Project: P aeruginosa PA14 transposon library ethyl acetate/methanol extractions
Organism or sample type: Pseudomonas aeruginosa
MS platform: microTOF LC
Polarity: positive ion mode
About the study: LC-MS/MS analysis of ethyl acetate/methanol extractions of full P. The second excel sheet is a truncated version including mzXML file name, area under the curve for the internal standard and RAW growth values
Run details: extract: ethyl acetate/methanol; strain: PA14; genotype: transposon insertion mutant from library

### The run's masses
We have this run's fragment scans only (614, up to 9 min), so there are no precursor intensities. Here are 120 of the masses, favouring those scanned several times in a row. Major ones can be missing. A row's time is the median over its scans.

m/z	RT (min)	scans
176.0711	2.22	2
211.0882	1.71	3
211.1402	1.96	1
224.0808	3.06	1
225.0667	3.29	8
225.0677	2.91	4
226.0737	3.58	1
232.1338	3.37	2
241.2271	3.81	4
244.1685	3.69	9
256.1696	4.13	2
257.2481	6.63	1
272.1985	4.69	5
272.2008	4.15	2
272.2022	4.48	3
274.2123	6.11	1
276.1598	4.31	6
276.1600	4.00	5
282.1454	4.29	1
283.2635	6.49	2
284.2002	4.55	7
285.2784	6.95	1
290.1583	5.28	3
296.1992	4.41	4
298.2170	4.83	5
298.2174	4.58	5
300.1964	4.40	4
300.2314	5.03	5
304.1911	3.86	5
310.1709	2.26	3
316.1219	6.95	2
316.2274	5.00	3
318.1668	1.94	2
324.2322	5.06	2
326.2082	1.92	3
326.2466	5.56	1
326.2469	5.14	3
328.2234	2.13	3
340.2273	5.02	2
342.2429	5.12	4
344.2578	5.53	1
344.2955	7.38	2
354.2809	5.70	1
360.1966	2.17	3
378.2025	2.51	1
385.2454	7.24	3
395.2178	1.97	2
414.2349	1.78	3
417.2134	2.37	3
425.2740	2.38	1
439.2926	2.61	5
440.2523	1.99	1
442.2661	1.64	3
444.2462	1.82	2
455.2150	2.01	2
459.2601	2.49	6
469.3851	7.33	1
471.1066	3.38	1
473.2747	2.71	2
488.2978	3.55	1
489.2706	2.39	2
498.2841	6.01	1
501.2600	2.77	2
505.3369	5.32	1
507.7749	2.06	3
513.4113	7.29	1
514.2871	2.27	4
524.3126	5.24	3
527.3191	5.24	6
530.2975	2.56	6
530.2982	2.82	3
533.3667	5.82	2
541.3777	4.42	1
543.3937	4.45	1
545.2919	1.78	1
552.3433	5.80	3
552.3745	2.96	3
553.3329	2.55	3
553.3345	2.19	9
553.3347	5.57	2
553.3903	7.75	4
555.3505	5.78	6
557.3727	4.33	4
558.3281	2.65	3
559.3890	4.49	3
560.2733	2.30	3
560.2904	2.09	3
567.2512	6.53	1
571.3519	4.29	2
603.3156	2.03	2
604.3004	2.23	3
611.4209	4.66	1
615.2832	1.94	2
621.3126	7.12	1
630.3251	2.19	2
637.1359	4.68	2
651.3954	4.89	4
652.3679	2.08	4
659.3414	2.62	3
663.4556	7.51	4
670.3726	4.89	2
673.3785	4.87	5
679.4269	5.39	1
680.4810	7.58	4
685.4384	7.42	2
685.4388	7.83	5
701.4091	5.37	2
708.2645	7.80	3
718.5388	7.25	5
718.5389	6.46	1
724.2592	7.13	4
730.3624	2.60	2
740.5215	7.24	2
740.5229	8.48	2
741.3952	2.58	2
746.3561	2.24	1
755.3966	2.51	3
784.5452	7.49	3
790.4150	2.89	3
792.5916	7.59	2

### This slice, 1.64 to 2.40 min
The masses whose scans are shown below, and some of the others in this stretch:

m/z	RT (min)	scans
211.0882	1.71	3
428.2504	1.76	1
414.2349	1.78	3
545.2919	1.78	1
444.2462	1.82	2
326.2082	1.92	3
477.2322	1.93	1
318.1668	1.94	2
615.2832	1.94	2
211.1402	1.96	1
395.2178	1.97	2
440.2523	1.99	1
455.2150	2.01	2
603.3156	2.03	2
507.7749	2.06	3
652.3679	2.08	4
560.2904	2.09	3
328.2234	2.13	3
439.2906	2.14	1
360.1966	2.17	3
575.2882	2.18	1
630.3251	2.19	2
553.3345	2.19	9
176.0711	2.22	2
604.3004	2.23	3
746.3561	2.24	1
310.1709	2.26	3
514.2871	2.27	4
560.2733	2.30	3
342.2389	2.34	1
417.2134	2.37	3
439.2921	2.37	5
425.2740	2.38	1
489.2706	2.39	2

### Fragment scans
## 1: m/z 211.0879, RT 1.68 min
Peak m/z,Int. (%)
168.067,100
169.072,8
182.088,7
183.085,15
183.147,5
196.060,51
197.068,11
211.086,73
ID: [M+H]+ of C13H10N2O, probably Pyocyanin, C[n+]1c2ccccc2nc2c([O-])cccc21. Class: Diazanaphthalenes. A better scan would help confirm this.
Structure candidates for C13H10N2O [M+H]+, most likely first:
- Pyocyanin, C[n+]1c2ccccc2nc2c([O-])cccc21, p=0.83
- other, p=0.17

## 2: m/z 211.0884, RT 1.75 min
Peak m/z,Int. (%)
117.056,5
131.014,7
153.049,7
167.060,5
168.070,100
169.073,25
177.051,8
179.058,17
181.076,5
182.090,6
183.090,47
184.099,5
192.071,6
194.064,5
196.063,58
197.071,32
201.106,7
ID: [M+H]+ of C13H10N2O, probably Pyocyanin, C[n+]1c2ccccc2nc2c([O-])cccc21. Class: Diazanaphthalenes.
Structure candidates for C13H10N2O [M+H]+, most likely first:
- Pyocyanin, C[n+]1c2ccccc2nc2c([O-])cccc21, p=0.88
- other, p=0.12
Peak assignments:
- 167.060 C11H7N2+ (C2H4O lost)
- 181.076 C12H9N2+ (CH2O lost)
- 183.090 C12H11N2+ (CO lost)
- 197.071 C12H9N2O+ (CH2 lost)

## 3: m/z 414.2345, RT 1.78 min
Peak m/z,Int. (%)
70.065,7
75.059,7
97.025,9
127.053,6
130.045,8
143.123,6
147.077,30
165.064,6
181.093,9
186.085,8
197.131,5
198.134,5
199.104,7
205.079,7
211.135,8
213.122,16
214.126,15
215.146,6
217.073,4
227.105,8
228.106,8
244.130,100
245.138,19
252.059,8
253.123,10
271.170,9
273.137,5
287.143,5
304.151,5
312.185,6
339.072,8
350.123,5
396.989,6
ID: Ion C18H32N5O6+, likely [M+H]+ of C18H31N5O6; structure open. A better scan would help confirm this.
Peak assignments:
- 70.065 C4H8N+
- 127.053 C10H7+
- 147.077 C5H11N2O3+
- 181.093 C4H13N4O4+
- 198.134 C8H16N5O+
- 199.104 C4H15N4O5+
- 213.122 C10H17N2O3+
- 244.130 C10H18N3O4+
- 245.138 C12H21O5+

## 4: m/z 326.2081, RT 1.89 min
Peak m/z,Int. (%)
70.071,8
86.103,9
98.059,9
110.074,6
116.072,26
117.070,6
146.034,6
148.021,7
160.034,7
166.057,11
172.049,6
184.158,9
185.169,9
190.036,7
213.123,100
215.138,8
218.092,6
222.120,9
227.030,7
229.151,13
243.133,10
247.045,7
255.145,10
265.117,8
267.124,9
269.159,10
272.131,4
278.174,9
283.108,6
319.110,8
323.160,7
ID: Ion formula probably C16H28N3O4+.
Structure candidates for C16H27N3O4 [M+H]+, most likely first:
- Ile-Pro-Pro, CCC(C)C(N)C(=O)N1CCCC1C(=O)N1CCCC1C(=O)O, p=0.38
- Leu-Pro-Pro, CC(C)CC(N)C(=O)N1CCCC1C(=O)N1CCCC1C(=O)O, p=0.11
- other, p=0.51
Peak assignments:
- 98.059 C5H8NO+
- 116.072 C5H10NO2+
- 117.070 C9H9+
- 146.034 C7H4N3O+
- 160.034 C4H6N3O4+
- 213.123 C10H17N2O3+
- 215.138 C10H19N2O3+
- 243.133 C11H19N2O4+ (C5H9N lost)

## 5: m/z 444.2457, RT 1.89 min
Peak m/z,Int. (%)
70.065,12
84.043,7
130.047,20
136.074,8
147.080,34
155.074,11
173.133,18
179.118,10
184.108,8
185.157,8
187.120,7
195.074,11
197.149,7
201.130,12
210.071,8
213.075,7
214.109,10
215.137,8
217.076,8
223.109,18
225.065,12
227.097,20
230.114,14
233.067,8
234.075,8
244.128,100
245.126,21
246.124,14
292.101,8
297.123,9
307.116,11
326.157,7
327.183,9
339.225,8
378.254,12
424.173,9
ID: Ion C19H34N5O7+, likely [M+H]+ of C19H33N5O7; structure open. A better scan would help confirm this.
Structure candidates for C19H33N5O7 [M+H]+, most likely first:
- CC(C)C(NC(=O)C(N)C(C)O)C(=O)N1CCCC1C(=O)NC(CCC(N)=O)C(=O)O (in silico), p=0.06
- CCC(C)C(NC(=O)C(N)CO)C(=O)N1CCCC1C(=O)NC(CCC(N)=O)C(=O)O (in silico), p=0.04
- other, p=0.90
Peak assignments:
- 70.065 C4H8N+
- 147.080 C10H11O+
- 173.133 C13H17+
- 179.118 C10H15N2O+
- 184.108 C8H14N3O2+
- 210.071 C5H12N3O6+
- 225.065 C13H9N2O2+
- 227.097 C5H15N4O6+
- 230.114 C9H16N3O4+
- 245.126 C9H17N4O4+
- 307.116 C16H19O6+

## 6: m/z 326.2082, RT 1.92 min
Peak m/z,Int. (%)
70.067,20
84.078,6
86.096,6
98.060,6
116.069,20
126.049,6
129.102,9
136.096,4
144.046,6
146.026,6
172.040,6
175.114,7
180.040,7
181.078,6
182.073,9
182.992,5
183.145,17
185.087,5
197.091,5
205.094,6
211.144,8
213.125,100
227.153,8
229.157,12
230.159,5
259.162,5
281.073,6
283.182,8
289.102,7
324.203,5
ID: Ion C16H28N3O4+, likely [M+H]+ of C16H27N3O4; structure open.
Structure candidates for C16H27N3O4 [M+H]+, most likely first:
- Ile-Pro-Pro, CCC(C)C(N)C(=O)N1CCCC1C(=O)N1CCCC1C(=O)O, p=0.31
- Leu-Pro-Pro, CC(C)CC(N)C(=O)N1CCCC1C(=O)N1CCCC1C(=O)O, p=0.30
- Pro-Ile-Pro, CCC(C)C(NC(=O)C1CCCN1)C(=O)N1CCCC1C(=O)O, p=0.04
- other, p=0.35
Peak assignments:
- 70.067 C4H8N+
- 86.096 C5H12N+
- 98.060 C5H8NO+
- 116.069 C5H10NO2+
- 129.102 C6H13N2O+
- 136.096 C5H14NO3+
- 144.046 C9H6NO+
- 172.040 C10H6NO2+
- 175.114 C12H15O+
- 197.091 C9H13N2O3+
- 211.144 C11H19N2O2+
- 227.153 C15H19N2+

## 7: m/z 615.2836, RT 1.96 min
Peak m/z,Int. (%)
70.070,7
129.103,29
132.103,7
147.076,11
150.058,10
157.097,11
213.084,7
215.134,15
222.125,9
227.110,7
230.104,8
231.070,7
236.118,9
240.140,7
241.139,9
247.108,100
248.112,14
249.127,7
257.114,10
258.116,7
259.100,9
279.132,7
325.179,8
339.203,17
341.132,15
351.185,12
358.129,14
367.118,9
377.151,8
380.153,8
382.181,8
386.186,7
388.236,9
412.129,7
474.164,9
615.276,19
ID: Ion C26H43N6O9S+, likely [M+H]+ of C26H42N6O9S; structure open. Class: Polypeptides. A better scan would help confirm this.
Structure candidates for C26H42N6O9S [M+H]+, most likely first:
- CSCCC(NC(=O)C1CCCN1C(=O)C(CCC(=O)O)NC(=O)C(CCCCN)NC(=O)C1CCC(=O)N1)C(=O)O (in silico), p=0.19
- other, p=0.81
Peak assignments:
- 129.103 C6H13N2O+
- 132.103 C6H14NO2+
- 147.076 C5H11N2O3+
- 150.058 C5H12NO2S+
- 157.097 C7H13N2O2+
- 247.108 C13H15N2O3+
- 412.129 C16H22N5O6S+
- 615.276 precursor

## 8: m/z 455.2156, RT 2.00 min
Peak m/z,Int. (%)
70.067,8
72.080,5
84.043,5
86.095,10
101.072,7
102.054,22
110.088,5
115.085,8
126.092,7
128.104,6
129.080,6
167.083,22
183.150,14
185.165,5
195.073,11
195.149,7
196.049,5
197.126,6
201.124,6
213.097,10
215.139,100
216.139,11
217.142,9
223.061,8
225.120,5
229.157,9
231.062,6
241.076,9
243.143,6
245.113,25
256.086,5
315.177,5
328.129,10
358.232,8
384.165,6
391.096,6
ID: Ion C20H31N4O8+, likely [M+H]+ of C20H30N4O8; structure open. Class: Polypeptides. A better scan would help confirm this.
Structure candidates for C20H30N4O8 [M+H]+, most likely first:
- CC(C)C(NC(=O)C1CCCN1C(=O)C(CCC(=O)O)NC(=O)C1CCC(=O)N1)C(=O)O (in silico), p=0.18
- other, p=0.82
Peak assignments:
- 70.067 C4H8N+
- 72.080 C4H10N+
- 86.095 C5H12N+
- 101.072 C4H9N2O+
- 102.054 C4H8NO2+
- 115.085 C5H11N2O+
- 126.092 C7H12NO+
- 167.083 C8H11N2O2+
- 183.150 C10H19N2O+
- 185.165 C10H21N2O+
- 195.073 C4H11N4O5+
- 195.149 C11H19N2O+
- 196.049 C11H6N3O+
- 197.126 C5H17N4O4+
- 201.124 C9H17N2O3+
- 215.139 C10H19N2O3+
- 216.139 C14H18NO+
- 225.120 C6H17N4O5+
- 231.062 C8H11N2O6+
- 243.143 C10H19N4O3+
- 245.113 C10H17N2O5+
- 328.129 C17H18N3O4+
- 384.165 C18H26NO8+ (C2H5N3 lost)

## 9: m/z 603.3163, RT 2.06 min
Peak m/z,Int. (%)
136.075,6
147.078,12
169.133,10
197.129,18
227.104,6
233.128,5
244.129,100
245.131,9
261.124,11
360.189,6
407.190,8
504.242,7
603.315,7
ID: Tentatively CC(C)C(N)C(=O)N1CCCC1C(=O)NC(Cc1ccc(O)cc1)C(=O)N1CCCC1C(=O)NC(CCC(N)=O)C(=O)O or a related isomer (C29H42N6O8, [M+H]+). A better scan would help confirm this.
Peak assignments:
- 136.075 C8H10NO+
- 147.078 C5H11N2O3+
- 169.133 C9H17N2O+
- 197.129 C10H17N2O2+
- 233.128 C13H17N2O2+
- 244.129 C10H18N3O4+
- 504.242 C24H34N5O7+ (C5H9NO lost)
- 603.315 precursor

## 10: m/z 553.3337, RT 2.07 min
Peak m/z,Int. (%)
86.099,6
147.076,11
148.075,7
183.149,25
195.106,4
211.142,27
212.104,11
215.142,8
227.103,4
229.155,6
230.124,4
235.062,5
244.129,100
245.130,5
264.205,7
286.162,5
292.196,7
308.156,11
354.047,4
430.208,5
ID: Ion formula probably C26H45N6O7+.
Structure candidates for C26H44N6O7 [M+H]+, most likely first:
- CC(C)CC(N)C(=O)N1CCCC1C(=O)NC(C(=O)N1CCCC1C(=O)NC(CCC(N)=O)C(=O)O)C(C)C, p=0.21
- other, p=0.79
Peak assignments:
- 147.076 C5H11N2O3+
- 148.075 C9H10NO+
- 183.149 C10H19N2O+
- 212.104 C9H14N3O3+
- 215.142 C15H19O+
- 229.155 C11H21N2O3+
- 230.124 C8H16N5O3+
- 244.129 C10H18N3O4+
- 292.196 C11H26N5O4+
- 308.156 C10H22N5O6+

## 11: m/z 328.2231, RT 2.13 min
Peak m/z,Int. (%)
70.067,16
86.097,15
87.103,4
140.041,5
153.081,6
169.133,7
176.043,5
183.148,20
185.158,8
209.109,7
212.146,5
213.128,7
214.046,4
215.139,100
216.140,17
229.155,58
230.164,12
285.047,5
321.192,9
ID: Tentatively CCC(C)C(NC(=O)C1CCCN1C(=O)C(N)C(C)C)C(=O)O or a related isomer (C16H29N3O4, [M+H]+).
Peak assignments:
- 70.067 C4H8N+
- 86.097 C5H12N+
- 169.133 C9H17N2O+
- 183.148 C10H19N2O+
- 213.128 C15H17O+
- 215.139 C10H19N2O3+
- 229.155 C11H21N2O3+ (C5H9NO lost)
- 230.164 C14H20N3+

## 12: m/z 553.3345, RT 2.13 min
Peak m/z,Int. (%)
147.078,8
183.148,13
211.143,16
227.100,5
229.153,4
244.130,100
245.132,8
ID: Tentatively CC(C)CC(N)C(=O)N1CCCC1C(=O)NC(C(=O)N1CCCC1C(=O)NC(CCC(N)=O)C(=O)O)C(C)C or a related isomer (C26H44N6O7, [M+H]+).
Peak assignments:
- 147.078 C5H11N2O3+
- 183.148 C10H19N2O+
- 211.143 C11H19N2O2+
- 229.153 C11H21N2O3+
- 244.130 C10H18N3O4+

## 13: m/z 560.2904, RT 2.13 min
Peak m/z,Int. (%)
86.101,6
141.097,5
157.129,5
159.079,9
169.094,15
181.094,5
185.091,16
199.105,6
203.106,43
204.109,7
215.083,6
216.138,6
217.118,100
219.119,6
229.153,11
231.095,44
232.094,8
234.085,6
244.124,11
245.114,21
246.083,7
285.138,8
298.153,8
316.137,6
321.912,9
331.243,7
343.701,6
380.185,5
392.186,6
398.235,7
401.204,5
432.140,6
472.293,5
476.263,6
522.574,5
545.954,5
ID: Ion C24H42N5O10+, likely [M+H]+ of C24H41N5O10; structure open. Class: Polypeptides. A better scan would help confirm this.
Structure candidates for C24H41N5O10 [M+H]+, most likely first:
- CCC(C)C(NC(=O)C(CCC(=O)O)NC(=O)C(N)C(C)O)C(=O)N1CCCC1C(=O)NC(C(=O)O)C(C)O (in silico), p=0.11
- CC(C)CC(NC(=O)C(CCC(=O)O)NC(=O)C(N)C(C)O)C(=O)N1CCCC1C(=O)NC(C(=O)O)C(C)O (in silico), p=0.07
- other, p=0.82
Peak assignments:
- 181.094 C4H13N4O4+
- 185.091 C8H13N2O3+
- 199.105 C4H15N4O5+
- 203.106 C13H15O2+
- 215.083 C12H11N2O2+
- 216.138 C14H18NO+
- 217.118 C9H17N2O4+
- 219.119 C17H15+
- 229.153 C11H21N2O3+
- 231.095 C4H15N4O7+
- 232.094 C8H14N3O5+
- 244.124 C5H18N5O6+
- 398.235 C17H36NO9+
- 432.140 C15H22N5O10+
- 476.263 C21H38N3O9+ (C3H4N2O lost)

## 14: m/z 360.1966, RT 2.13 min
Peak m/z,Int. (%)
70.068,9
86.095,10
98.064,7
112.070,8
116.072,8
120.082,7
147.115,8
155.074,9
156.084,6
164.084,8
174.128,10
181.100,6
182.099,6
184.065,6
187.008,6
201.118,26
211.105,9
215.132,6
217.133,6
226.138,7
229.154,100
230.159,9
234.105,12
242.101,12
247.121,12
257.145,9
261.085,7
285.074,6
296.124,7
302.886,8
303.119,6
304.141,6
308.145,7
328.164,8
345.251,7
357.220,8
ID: Ion formula probably C16H30N3O4S+. A better scan would help confirm this.
Structure candidates for C16H29N3O4S [M+H]+, most likely first:
- Met-Pro-Ile, CCC(C)C(NC(=O)C1CCCN1C(=O)C(N)CCSC)C(=O)O, p=0.13
- CSCCC(N)C(=O)N1CCC(C(=O)NC(C(=O)O)C(C)C)CC1, p=0.09
- Met-Pro-Leu, CSCCC(N)C(=O)N1CCCC1C(=O)NC(CC(C)C)C(=O)O, p=0.08
- other, p=0.70
Peak assignments:
- 86.095 C5H12N+
- 116.072 C5H10NO2+
- 156.084 C8H14NS+
- 174.128 C12H16N+
- 182.099 C10H16NS+
- 184.065 C5H14NO4S+
- 217.133 C13H17N2O+
- 226.138 C11H20N3S+
- 229.154 C11H21N2O3+
- 242.101 C15H16NS+
- 308.145 C15H22N3O2S+

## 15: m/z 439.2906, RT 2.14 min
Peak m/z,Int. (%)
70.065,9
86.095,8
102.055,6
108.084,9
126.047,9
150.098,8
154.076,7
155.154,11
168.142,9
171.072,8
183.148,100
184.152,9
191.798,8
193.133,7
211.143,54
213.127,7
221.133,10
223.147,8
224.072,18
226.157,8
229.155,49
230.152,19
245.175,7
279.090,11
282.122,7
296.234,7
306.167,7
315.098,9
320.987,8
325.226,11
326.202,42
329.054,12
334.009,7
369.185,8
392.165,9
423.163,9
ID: Ion C22H39N4O5+, likely [M+H]+ of C22H38N4O5; structure open. A better scan would help confirm this.
Structure candidates for C22H38N4O5 [M+H]+, most likely first:
- CCC(C)C(N)C(=O)N1CCCC1C(=O)NC(CC(C)C)C(=O)N1CCCC1C(=O)O (in silico), p=0.06
- CC(C)CC(N)C(=O)N1CCCC1C(=O)NC(CC(C)C)C(=O)N1CCCC1C(=O)O (in silico), p=0.05
- CCC(C)C(NC(=O)C1CCCN1C(=O)C(N)CC(C)C)C(=O)N1CCCC1C(=O)O (in silico), p=0.03
- other, p=0.86
Peak assignments:
- 70.065 C4H8N+
- 86.095 C5H12N+
- 102.055 C4H8NO2+
- 155.154 C9H19N2+
- 183.148 C10H19N2O+
- 193.133 C11H17N2O+
- 211.143 C11H19N2O2+
- 213.127 C15H17O+
- 221.133 C17H17+
- 223.147 C17H19+
- 224.072 C14H10NO2+
- 229.155 C11H21N2O3+
- 306.167 C17H24NO4+

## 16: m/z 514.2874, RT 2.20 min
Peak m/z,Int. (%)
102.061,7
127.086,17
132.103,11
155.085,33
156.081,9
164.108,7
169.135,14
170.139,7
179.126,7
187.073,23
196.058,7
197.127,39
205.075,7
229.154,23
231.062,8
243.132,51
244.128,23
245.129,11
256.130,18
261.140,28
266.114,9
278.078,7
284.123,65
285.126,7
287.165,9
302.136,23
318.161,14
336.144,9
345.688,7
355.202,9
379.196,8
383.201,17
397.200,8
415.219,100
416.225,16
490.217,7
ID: Ion C23H40N5O8+, likely [M+H]+ of C23H39N5O8; structure open. A better scan would help confirm this.
Peak assignments:
- 127.086 C6H11N2O+
- 132.103 C6H14NO2+
- 155.085 C12H11+
- 156.081 C11H10N+
- 164.108 C10H14NO+
- 169.135 C9H17N2O+
- 205.075 C14H9N2+
- 229.154 C11H21N2O3+
- 231.062 C8H11N2O6+
- 244.128 C10H18N3O4+
- 256.130 C11H18N3O4+
- 261.140 C18H17N2+
- 266.114 C12H16N3O4+
- 287.165 C18H23O3+
- 302.136 C12H20N3O6+
- 318.161 C8H24N5O8+
- 355.202 C21H27N2O3+
- 379.196 C18H27N4O5+
- 415.219 C18H31N4O7+ (C5H9NO lost)

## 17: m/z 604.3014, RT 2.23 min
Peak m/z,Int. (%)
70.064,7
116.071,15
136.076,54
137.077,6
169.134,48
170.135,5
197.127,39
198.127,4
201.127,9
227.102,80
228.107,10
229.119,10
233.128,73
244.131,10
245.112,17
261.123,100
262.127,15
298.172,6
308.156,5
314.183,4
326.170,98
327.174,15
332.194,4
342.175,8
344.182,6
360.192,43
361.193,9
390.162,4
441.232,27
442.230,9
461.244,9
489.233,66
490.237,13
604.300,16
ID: Likely beta-casochemotide-1, CC(C)C(NC(=O)C1CCCN1C(=O)C(N)Cc1ccc(O)cc1)C(=O)NC(CCC(=O)O)C(=O)N1CCCC1C(=O)O or a close isomer (C29H41N5O9, [M+H]+). Class: Polypeptides.
Peak assignments:
- 70.064 C4H8N+
- 116.071 C5H10NO2+
- 136.076 C8H10NO+
- 169.134 C9H17N2O+
- 197.127 C10H17N2O2+
- 198.127 C14H16N+
- 201.127 C14H17O+
- 227.102 C10H15N2O4+
- 229.119 C10H17N2O4+
- 233.128 C13H17N2O2+
- 261.123 C14H17N2O3+
- 298.172 C9H24N5O6+
- 308.156 C10H22N5O6+
- 489.233 C24H33N4O7+
- 604.300 precursor

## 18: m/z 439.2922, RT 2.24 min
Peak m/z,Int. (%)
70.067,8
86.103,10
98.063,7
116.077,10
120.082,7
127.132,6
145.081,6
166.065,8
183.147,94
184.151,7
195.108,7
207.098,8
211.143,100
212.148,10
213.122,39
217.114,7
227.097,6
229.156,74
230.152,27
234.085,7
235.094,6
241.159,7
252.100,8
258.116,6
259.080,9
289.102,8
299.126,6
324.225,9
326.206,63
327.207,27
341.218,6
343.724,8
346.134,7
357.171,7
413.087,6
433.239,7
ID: Ion formula probably C22H39N4O5+.
Peak assignments:
- 120.082 C8H10N+
- 166.065 C12H8N+
- 183.147 C10H19N2O+
- 195.108 C5H15N4O4+
- 207.098 C7H15N2O5+
- 211.143 C11H19N2O2+
- 213.122 C10H17N2O3+
- 229.156 C11H21N2O3+
- 234.085 C11H12N3O3+
- 241.159 C17H21O+
- 252.100 C11H14N3O4+
- 324.225 C17H30N3O3+
- 326.206 C16H28N3O4+
- 341.218 C16H29N4O4+ (C6H10O lost)

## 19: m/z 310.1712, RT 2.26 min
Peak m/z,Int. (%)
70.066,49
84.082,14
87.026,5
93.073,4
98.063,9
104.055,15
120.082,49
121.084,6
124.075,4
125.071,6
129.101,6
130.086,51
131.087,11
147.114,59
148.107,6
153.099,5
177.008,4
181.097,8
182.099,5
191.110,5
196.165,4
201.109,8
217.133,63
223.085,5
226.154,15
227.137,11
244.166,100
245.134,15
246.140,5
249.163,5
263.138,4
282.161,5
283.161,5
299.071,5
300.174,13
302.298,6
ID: Ion formula probably C19H21FN3+. A better scan would help confirm this. Much of the strong signal is not assigned to this ion.

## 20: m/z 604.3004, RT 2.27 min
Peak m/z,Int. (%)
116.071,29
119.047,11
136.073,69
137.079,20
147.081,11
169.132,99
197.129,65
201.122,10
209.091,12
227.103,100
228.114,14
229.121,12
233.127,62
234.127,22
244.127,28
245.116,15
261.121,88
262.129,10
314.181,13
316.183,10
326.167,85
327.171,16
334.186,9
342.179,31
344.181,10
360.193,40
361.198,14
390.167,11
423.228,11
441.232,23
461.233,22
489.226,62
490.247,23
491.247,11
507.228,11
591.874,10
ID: Ion C29H42N5O9+, likely [M+H]+ of C29H41N5O9; structure open. A better scan would help confirm this.
Structure candidates for C29H41N5O9 [M+H]+, most likely first:
- beta-casochemotide-1, CC(C)C(NC(=O)C1CCCN1C(=O)C(N)Cc1ccc(O)cc1)C(=O)NC(CCC(=O)O)C(=O)N1CCCC1C(=O)O, p=0.39
- other, p=0.61
Peak assignments:
- 116.071 C5H10NO2+
- 147.081 C10H11O+
- 169.132 C9H17N2O+
- 197.129 C10H17N2O2+
- 209.091 C10H13N2O3+
- 227.103 C10H15N2O4+
- 228.114 C13H14N3O+
- 234.127 C17H16N+
- 390.167 C19H24N3O6+
- 461.233 C24H33N2O7+
- 489.226 C25H33N2O8+
- 491.247 C24H35N4O7+

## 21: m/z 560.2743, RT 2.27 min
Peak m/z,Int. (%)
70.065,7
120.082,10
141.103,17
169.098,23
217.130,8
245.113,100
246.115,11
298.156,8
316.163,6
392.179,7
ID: Likely CC(N)C(=O)N1CCCC1C(=O)NC(Cc1ccccc1)C(=O)N1CCCC1C(=O)NC(CCC(=O)O)C(=O)O or a close isomer (C27H37N5O8, [M+H]+). Class: Polypeptides.
Peak assignments:
- 70.065 C4H8N+
- 120.082 C8H10N+
- 141.103 C7H13N2O+
- 169.098 C8H13N2O2+
- 217.130 C8H17N4O3+
- 245.113 C10H17N2O5+

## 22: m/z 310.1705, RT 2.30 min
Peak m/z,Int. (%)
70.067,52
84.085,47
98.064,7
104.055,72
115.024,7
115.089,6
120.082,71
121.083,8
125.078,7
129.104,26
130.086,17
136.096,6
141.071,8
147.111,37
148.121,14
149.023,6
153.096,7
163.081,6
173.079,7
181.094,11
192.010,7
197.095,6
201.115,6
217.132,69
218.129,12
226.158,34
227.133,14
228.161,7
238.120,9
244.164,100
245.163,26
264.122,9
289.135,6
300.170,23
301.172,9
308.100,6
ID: Ion formula probably C19H21FN3+. A better scan would help confirm this. Much of the strong signal is not assigned to this ion.

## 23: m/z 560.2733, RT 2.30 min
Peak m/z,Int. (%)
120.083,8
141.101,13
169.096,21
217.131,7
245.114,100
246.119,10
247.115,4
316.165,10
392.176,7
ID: Likely CC(N)C(=O)N1CCCC1C(=O)NC(Cc1ccccc1)C(=O)N1CCCC1C(=O)NC(CCC(=O)O)C(=O)O or a close isomer (C27H37N5O8, [M+H]+). Class: Polypeptides.
Peak assignments:
- 141.101 C7H13N2O+
- 245.114 C10H17N2O5+
- 392.176 C14H26N5O8+

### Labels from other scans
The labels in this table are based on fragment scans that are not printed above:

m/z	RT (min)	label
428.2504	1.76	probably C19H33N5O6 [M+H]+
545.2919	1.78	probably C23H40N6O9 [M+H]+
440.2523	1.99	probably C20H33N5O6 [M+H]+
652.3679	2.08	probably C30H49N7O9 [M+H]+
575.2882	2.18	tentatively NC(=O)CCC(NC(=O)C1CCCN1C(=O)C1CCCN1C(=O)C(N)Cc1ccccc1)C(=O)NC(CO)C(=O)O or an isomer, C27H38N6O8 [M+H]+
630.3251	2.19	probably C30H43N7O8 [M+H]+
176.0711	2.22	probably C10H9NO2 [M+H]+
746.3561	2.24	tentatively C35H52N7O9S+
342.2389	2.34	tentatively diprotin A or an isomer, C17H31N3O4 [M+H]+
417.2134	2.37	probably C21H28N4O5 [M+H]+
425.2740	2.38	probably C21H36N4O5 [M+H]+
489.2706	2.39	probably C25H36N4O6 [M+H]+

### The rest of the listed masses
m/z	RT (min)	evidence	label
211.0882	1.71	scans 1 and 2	likely Pyocyanin, C13H10N2O [M+H]+
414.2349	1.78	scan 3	probably C18H31N5O6 [M+H]+
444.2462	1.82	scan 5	probably C19H33N5O7 [M+H]+
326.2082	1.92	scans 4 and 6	probably C16H27N3O4 [M+H]+
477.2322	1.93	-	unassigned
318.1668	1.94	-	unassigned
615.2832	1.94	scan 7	probably C26H42N6O9S [M+H]+
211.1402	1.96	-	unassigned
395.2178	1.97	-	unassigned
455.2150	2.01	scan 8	probably C20H30N4O8 [M+H]+
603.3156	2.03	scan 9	tentatively CC(C)C(N)C(=O)N1CCCC1C(=O)NC(Cc1ccc(O)cc1)C(=O)N1CCCC1C(=O)NC(CCC(N)=O)C(=O)O or an isomer, C29H42N6O8 [M+H]+
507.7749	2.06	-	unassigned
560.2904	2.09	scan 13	probably C24H41N5O10 [M+H]+
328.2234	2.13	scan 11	tentatively CCC(C)C(NC(=O)C1CCCN1C(=O)C(N)C(C)C)C(=O)O or an isomer, C16H29N3O4 [M+H]+
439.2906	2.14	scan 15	probably C22H38N4O5 [M+H]+
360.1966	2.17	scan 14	tentatively C16H30N3O4S+
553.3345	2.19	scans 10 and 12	tentatively CC(C)CC(N)C(=O)N1CCCC1C(=O)NC(C(=O)N1CCCC1C(=O)NC(CCC(N)=O)C(=O)O)C(C)C or an isomer, C26H44N6O7 [M+H]+
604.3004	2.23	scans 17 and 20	likely beta-casochemotide-1 or an isomer, C29H41N5O9 [M+H]+
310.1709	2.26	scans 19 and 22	tentatively C19H21FN3+ (the spectrum may be mixed)
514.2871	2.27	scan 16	probably C23H39N5O8 [M+H]+
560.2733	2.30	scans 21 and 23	likely CC(N)C(=O)N1CCCC1C(=O)NC(Cc1ccccc1)C(=O)N1CCCC1C(=O)NC(CCC(=O)O)C(=O)O or an isomer, C27H37N5O8 [M+H]+
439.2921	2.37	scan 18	tentatively C22H39N4O5+